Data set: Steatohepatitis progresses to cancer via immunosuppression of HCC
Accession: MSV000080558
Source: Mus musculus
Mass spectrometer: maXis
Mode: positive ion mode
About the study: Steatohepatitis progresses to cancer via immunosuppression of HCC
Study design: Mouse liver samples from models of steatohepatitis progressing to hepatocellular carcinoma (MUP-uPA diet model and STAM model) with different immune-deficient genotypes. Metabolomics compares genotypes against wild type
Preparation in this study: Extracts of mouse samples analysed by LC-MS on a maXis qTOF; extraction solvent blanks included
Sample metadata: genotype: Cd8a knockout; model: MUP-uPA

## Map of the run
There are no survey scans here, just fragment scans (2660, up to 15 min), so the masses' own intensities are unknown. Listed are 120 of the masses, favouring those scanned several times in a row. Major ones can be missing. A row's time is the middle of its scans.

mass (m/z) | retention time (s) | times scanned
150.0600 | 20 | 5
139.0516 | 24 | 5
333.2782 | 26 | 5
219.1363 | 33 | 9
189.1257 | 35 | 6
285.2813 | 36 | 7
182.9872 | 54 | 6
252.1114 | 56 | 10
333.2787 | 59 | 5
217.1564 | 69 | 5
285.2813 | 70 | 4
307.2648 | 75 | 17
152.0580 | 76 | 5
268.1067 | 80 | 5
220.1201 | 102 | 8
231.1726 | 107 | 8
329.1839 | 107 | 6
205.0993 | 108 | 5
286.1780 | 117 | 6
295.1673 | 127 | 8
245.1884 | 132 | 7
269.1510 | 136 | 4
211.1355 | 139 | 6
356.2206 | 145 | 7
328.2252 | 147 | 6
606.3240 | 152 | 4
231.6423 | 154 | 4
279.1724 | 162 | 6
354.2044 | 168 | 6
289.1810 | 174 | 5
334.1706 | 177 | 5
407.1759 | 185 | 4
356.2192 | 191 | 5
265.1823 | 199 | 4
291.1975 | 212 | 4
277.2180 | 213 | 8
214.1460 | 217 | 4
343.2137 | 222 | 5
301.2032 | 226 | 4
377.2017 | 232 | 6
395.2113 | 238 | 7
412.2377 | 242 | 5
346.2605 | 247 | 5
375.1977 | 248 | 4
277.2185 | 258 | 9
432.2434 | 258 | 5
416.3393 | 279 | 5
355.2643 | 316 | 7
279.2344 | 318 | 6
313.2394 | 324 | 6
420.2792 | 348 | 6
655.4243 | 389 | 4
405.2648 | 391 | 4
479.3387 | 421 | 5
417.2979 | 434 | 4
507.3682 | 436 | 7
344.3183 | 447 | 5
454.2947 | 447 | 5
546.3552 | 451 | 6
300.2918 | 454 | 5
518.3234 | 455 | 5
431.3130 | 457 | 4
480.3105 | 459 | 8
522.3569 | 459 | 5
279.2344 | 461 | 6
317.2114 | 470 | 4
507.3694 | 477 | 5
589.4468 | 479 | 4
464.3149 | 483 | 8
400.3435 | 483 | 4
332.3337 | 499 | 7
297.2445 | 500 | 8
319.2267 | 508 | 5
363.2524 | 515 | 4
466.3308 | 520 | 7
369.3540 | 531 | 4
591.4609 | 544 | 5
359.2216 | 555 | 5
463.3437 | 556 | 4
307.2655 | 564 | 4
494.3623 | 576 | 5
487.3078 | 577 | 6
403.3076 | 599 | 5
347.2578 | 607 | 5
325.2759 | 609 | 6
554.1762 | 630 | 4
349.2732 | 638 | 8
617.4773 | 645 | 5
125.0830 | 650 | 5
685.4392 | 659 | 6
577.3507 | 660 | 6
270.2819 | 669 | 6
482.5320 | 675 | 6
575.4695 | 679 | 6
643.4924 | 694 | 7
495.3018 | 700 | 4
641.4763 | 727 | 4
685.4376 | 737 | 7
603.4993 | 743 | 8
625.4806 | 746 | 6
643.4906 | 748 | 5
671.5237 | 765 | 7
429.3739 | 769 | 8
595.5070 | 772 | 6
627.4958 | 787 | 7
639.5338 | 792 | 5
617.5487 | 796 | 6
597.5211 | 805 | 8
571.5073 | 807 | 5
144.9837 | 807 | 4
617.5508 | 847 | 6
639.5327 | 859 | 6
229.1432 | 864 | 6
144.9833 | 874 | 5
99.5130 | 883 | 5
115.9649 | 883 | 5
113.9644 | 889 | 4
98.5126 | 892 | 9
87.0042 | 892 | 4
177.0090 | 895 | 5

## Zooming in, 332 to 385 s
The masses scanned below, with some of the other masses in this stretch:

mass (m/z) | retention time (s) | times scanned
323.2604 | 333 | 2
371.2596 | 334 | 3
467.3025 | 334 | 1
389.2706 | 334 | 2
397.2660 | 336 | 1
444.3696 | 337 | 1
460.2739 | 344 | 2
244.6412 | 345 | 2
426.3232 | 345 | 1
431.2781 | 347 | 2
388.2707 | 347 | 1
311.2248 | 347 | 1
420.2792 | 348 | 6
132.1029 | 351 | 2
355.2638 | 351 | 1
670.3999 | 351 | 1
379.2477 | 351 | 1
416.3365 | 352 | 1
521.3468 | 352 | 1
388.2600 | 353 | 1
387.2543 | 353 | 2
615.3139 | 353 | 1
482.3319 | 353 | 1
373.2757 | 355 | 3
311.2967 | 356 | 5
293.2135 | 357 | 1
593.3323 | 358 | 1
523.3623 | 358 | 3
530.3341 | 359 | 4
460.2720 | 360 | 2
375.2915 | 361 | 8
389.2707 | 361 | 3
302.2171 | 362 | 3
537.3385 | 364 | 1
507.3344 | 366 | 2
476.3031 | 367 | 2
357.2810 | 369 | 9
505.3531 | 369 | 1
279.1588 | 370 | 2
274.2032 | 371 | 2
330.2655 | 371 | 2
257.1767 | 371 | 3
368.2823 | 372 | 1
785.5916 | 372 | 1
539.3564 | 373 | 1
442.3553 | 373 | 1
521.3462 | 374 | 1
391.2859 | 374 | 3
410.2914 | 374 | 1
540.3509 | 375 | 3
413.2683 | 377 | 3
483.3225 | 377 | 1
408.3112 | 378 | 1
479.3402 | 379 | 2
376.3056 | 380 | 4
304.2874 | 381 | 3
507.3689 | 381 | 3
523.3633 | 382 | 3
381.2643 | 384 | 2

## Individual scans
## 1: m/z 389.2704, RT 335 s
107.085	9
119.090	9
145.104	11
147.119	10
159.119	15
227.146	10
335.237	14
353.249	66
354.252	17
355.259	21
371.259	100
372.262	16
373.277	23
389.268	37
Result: Composition C24H37O4+; not identified further. Class: Steroids and steroid derivatives.
Peak assignments:
- 107.085: C8H11+
- 335.237: C24H31O+ loss of 3 H2O
- 353.249: C24H33O2+ loss of 2 H2O
- 371.259: C24H35O3+ loss of H2O
- 389.268: precursor

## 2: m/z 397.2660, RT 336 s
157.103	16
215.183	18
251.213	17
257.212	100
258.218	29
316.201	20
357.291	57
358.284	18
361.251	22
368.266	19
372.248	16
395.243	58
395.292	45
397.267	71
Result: Formula: undetermined. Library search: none.

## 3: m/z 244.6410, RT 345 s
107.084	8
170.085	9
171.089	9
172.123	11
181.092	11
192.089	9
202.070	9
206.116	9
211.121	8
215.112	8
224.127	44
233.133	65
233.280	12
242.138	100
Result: Formula: undetermined. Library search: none.

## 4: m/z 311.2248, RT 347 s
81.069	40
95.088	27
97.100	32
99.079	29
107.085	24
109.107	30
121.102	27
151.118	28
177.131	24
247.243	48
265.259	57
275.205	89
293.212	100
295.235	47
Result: Best ion formula, uncertain: C18H31O4+. This scan alone may not settle the call.

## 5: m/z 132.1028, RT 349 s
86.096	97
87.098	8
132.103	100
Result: C6H14NO2+; most likely C6H13NO2 as [M+H]+. No structure assigned. Class: Carboxylic acids and derivatives.
Structure candidates for C6H13NO2 [M+H]+, most likely first:
- Leucine, CC(C)CC(N)C(=O)O 25%
- Isoleucine, CCC(C)C(N)C(=O)O 8%
- something else 67%
Peak assignments:
- 86.096: C5H12N+ loss of CH2O2
- 132.103: precursor

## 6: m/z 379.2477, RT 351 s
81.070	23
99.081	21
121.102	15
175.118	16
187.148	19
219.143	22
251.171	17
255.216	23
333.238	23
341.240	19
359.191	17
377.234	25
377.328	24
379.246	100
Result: Best ion formula, uncertain: C22H35O5+.

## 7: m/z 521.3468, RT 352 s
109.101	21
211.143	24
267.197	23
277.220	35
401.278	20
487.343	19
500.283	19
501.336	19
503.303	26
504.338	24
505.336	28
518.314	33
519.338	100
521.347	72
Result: Precursor loses HF to 501.336. Formula: undetermined. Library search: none.

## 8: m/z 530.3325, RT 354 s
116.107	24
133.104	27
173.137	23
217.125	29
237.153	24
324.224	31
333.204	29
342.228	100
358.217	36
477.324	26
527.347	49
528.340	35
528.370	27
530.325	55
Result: Formula: undetermined. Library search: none.

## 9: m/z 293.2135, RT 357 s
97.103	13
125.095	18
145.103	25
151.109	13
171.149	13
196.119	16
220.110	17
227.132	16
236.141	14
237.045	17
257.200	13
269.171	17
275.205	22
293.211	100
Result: Low-mass fragments fit 97.103 C7H13+. Formula: undetermined. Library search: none.

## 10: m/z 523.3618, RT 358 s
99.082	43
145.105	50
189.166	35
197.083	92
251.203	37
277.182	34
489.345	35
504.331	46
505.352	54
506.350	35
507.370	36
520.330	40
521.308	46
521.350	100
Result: Best ion formula, uncertain: C30H51O7+. This scan alone may not settle the call. Some main peaks are unassigned, so the spectrum may be mixed.

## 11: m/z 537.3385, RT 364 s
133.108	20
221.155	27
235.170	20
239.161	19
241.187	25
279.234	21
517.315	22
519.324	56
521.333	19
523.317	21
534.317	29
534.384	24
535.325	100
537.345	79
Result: Precursor loses H2O to 519.324. Formula: undetermined. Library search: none.

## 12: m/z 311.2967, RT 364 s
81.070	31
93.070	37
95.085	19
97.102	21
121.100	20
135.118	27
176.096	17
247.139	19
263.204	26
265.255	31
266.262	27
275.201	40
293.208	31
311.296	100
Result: Best ion formula, uncertain: C20H39O2+. This scan alone may not settle the call. Some main peaks are unassigned, so the spectrum may be mixed.

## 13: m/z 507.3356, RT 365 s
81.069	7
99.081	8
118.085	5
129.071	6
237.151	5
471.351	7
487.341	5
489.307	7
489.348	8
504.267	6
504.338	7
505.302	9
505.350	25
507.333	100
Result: Low-mass fragments fit 118.085 C5H12NO2+. Formula: undetermined. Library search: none.

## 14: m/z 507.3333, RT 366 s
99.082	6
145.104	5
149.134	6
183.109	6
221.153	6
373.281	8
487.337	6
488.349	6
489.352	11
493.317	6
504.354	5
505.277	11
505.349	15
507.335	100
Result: Low-mass fragments fit 149.134 C11H17+, 99.082 C6H11O+. Formula: undetermined. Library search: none.

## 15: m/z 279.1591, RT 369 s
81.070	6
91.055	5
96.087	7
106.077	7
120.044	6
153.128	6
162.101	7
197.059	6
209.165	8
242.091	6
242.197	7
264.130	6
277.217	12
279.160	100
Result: Best ion formula, uncertain: C16H23O4+. This scan alone may not settle the call.

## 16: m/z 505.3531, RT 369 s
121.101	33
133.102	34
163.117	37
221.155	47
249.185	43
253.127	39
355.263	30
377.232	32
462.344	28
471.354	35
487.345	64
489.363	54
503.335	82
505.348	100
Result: Composition C30H49O6+; not identified further.

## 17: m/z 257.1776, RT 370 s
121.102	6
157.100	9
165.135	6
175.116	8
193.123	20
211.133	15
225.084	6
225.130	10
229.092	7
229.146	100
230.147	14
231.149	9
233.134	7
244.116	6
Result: Best ion formula, uncertain: C14H25O4+. This scan alone may not settle the call. Some main peaks are unassigned, so the spectrum may be mixed.

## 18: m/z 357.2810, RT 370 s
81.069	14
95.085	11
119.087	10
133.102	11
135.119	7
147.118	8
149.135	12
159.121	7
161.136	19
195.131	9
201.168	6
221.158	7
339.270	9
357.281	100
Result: Best ion formula, uncertain: C24H37O2+.

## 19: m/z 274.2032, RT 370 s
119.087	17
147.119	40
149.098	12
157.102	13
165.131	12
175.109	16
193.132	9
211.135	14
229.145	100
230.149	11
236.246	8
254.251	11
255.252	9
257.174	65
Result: Best ion formula, uncertain: C14H28NO4+. This scan alone may not settle the call.
Peak assignments:
- 149.098: C10H13O+
- 157.102: C12H13+
- 229.145: C12H21O4+ loss of C2H7N
- 257.174: C14H25O4+ loss of NH3

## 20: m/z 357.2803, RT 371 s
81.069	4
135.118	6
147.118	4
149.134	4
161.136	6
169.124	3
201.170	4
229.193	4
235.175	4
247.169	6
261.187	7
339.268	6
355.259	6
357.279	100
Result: Best ion formula, uncertain: C24H37O2+.
Peak assignments:
- 81.069: C6H9+
- 135.118: C10H15+
- 147.118: C11H15+
- 149.134: C11H17+
- 229.193: C17H25+ loss of C7H12O2
- 247.169: C16H23O2+ loss of C8H14
- 261.187: C17H25O2+ loss of C7H12
- 339.268: C24H35O+ loss of H2O
- 357.279: precursor

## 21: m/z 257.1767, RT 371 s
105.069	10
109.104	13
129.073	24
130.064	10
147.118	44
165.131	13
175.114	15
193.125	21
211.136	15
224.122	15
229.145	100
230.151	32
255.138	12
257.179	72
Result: Precursor loses C2H4 to 229.145, C2H6O to 211.136. Formula: undetermined. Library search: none.

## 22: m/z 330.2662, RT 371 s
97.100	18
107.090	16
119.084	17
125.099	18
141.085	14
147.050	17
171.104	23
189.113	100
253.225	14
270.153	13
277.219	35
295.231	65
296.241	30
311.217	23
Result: Composition C18H36NO4+; not identified further. This scan alone may not settle the call. Some main peaks are unassigned, so the spectrum may be mixed.

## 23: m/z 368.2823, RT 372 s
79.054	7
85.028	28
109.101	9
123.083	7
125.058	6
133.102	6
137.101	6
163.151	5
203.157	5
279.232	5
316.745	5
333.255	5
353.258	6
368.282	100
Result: Composition C21H38NO4+; not identified further. This scan alone may not settle the call.

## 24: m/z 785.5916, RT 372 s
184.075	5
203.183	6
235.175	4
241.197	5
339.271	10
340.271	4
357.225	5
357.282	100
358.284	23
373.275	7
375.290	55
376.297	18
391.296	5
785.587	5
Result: Composition C48H81O8+; not identified further. Class: Steroids and steroid derivatives.
Peak assignments:
- 241.197: C18H25+
- 339.271: C24H35O+
- 357.225: C19H33O6+
- 357.282: C24H37O2+
- 373.275: C24H37O3+
- 375.290: C24H39O3+
- 391.296: C28H39O+
- 785.587: precursor

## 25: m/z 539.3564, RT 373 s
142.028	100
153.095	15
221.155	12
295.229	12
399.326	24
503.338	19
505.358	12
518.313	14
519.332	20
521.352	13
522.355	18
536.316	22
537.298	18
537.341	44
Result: Best ion formula, uncertain: C30H51O8+. This ion alone may not settle the call.

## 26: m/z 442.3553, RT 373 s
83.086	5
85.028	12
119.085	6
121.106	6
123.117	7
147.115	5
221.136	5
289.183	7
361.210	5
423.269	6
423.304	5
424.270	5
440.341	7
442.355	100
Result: Best ion formula, uncertain: C25H48NO5+. This scan alone may not settle the call.

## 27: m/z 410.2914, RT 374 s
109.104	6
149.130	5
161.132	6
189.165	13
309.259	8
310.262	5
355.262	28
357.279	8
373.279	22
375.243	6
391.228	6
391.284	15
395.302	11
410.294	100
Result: Best ion formula, uncertain: C23H40NO5+. This scan alone may not settle the call.

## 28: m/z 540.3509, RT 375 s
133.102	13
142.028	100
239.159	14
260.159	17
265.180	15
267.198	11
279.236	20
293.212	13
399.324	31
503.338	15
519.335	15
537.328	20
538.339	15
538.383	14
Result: Low-mass fragments fit 133.102 C10H13+. Formula: undetermined. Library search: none.

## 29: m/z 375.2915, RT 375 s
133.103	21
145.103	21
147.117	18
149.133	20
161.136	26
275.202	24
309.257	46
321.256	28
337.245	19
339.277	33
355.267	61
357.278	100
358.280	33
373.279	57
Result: Best ion formula, uncertain: C24H39O3+. Class: Steroids and steroid derivatives.
Peak assignments:
- 145.103: C11H13+
- 147.117: C11H15+
- 149.133: C11H17+
- 275.202: C18H27O2+ loss of C6H12O
- 309.257: C23H33+
- 321.256: C24H33+ loss of 3 H2O
- 357.278: C24H37O2+ loss of H2O

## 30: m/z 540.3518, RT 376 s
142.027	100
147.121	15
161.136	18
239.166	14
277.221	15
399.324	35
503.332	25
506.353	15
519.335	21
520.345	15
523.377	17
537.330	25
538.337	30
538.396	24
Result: Precursor loses HF to 520.345. Formula: undetermined. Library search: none.

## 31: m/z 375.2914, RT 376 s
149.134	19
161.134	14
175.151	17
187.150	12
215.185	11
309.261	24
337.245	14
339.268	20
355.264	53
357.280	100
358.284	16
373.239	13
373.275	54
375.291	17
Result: Best ion formula, uncertain: C24H39O3+.

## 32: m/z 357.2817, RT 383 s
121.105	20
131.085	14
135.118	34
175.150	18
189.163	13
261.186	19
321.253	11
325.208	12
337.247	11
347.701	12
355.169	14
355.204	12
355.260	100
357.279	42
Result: Composition C24H37O2+; not identified further. This scan alone may not settle the call.

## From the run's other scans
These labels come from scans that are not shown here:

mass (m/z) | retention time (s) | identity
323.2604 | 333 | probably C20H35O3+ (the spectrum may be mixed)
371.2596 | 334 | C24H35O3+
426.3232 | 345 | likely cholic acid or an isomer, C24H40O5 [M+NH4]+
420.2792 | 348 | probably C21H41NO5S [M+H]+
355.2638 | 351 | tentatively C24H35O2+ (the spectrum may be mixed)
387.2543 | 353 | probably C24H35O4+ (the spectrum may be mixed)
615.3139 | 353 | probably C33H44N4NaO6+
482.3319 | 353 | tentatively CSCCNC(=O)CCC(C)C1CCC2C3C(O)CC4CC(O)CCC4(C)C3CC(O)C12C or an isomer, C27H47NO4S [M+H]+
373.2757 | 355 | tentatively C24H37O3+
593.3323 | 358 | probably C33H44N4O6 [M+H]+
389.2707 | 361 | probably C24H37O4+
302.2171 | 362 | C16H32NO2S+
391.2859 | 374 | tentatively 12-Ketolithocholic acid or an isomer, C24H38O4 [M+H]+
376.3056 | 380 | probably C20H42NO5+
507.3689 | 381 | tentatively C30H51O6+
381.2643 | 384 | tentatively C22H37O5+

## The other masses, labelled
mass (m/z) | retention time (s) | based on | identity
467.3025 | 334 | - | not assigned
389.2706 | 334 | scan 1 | C24H37O4+
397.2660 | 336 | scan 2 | not assigned
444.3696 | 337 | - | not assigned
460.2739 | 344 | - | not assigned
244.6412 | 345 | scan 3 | not assigned
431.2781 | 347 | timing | probably [M+Na]+ of the molecule that gives 426.3232 (likely cholic acid or an isomer)
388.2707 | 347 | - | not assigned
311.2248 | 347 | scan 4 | tentatively C18H31O4+
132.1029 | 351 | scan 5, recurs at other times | probably C6H13NO2 [M+H]+ (perhaps background, or a peak's tail)
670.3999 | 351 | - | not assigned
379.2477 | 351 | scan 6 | tentatively C22H35O5+
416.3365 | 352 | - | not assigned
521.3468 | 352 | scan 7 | not assigned
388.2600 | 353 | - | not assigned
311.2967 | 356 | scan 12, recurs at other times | tentatively C20H39O2+ (the spectrum may be mixed) (perhaps background, or a peak's tail)
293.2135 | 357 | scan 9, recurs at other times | not assigned (perhaps background, or a peak's tail)
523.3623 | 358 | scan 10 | tentatively C30H51O7+ (the spectrum may be mixed)
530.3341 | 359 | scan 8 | not assigned
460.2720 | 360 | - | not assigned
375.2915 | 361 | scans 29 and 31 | tentatively C24H39O3+
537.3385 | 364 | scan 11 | not assigned
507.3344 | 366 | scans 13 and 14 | not assigned
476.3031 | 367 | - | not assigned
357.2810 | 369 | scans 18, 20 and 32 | tentatively C24H37O2+
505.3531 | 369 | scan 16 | probably C30H49O6+
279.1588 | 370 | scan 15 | tentatively C16H23O4+
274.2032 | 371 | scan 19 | tentatively C14H28NO4+
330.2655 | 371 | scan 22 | probably C18H36NO4+ (the spectrum may be mixed)
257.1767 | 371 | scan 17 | tentatively C14H25O4+ (the spectrum may be mixed)
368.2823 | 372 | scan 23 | probably C21H38NO4+
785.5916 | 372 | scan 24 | C48H81O8+
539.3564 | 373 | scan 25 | tentatively C30H51O8+
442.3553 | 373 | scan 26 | tentatively C25H48NO5+
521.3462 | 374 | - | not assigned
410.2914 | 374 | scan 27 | tentatively C23H40NO5+
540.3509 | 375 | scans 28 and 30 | not assigned
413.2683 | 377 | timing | probably [M+Na]+ of the molecule that gives 391.2859 (tentatively 12-Ketolithocholic acid or an isomer)
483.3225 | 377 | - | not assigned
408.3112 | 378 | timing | probably [M+NH4]+ of the molecule that gives 391.2859 (tentatively 12-Ketolithocholic acid or an isomer)
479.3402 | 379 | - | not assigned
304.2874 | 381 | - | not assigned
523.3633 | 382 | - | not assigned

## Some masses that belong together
- At 345 s, 2 masses probably come from one molecule, likely cholic acid or an isomer (C24H40O5): 426.3232 [M+NH4]+ and 431.2781 [M+Na]+.
- At 374 s, 3 masses probably come from one molecule, tentatively 12-Ketolithocholic acid or an isomer (C24H38O4): 391.2859 [M+H]+, 413.2683 [M+Na]+ and 408.3112 [M+NH4]+.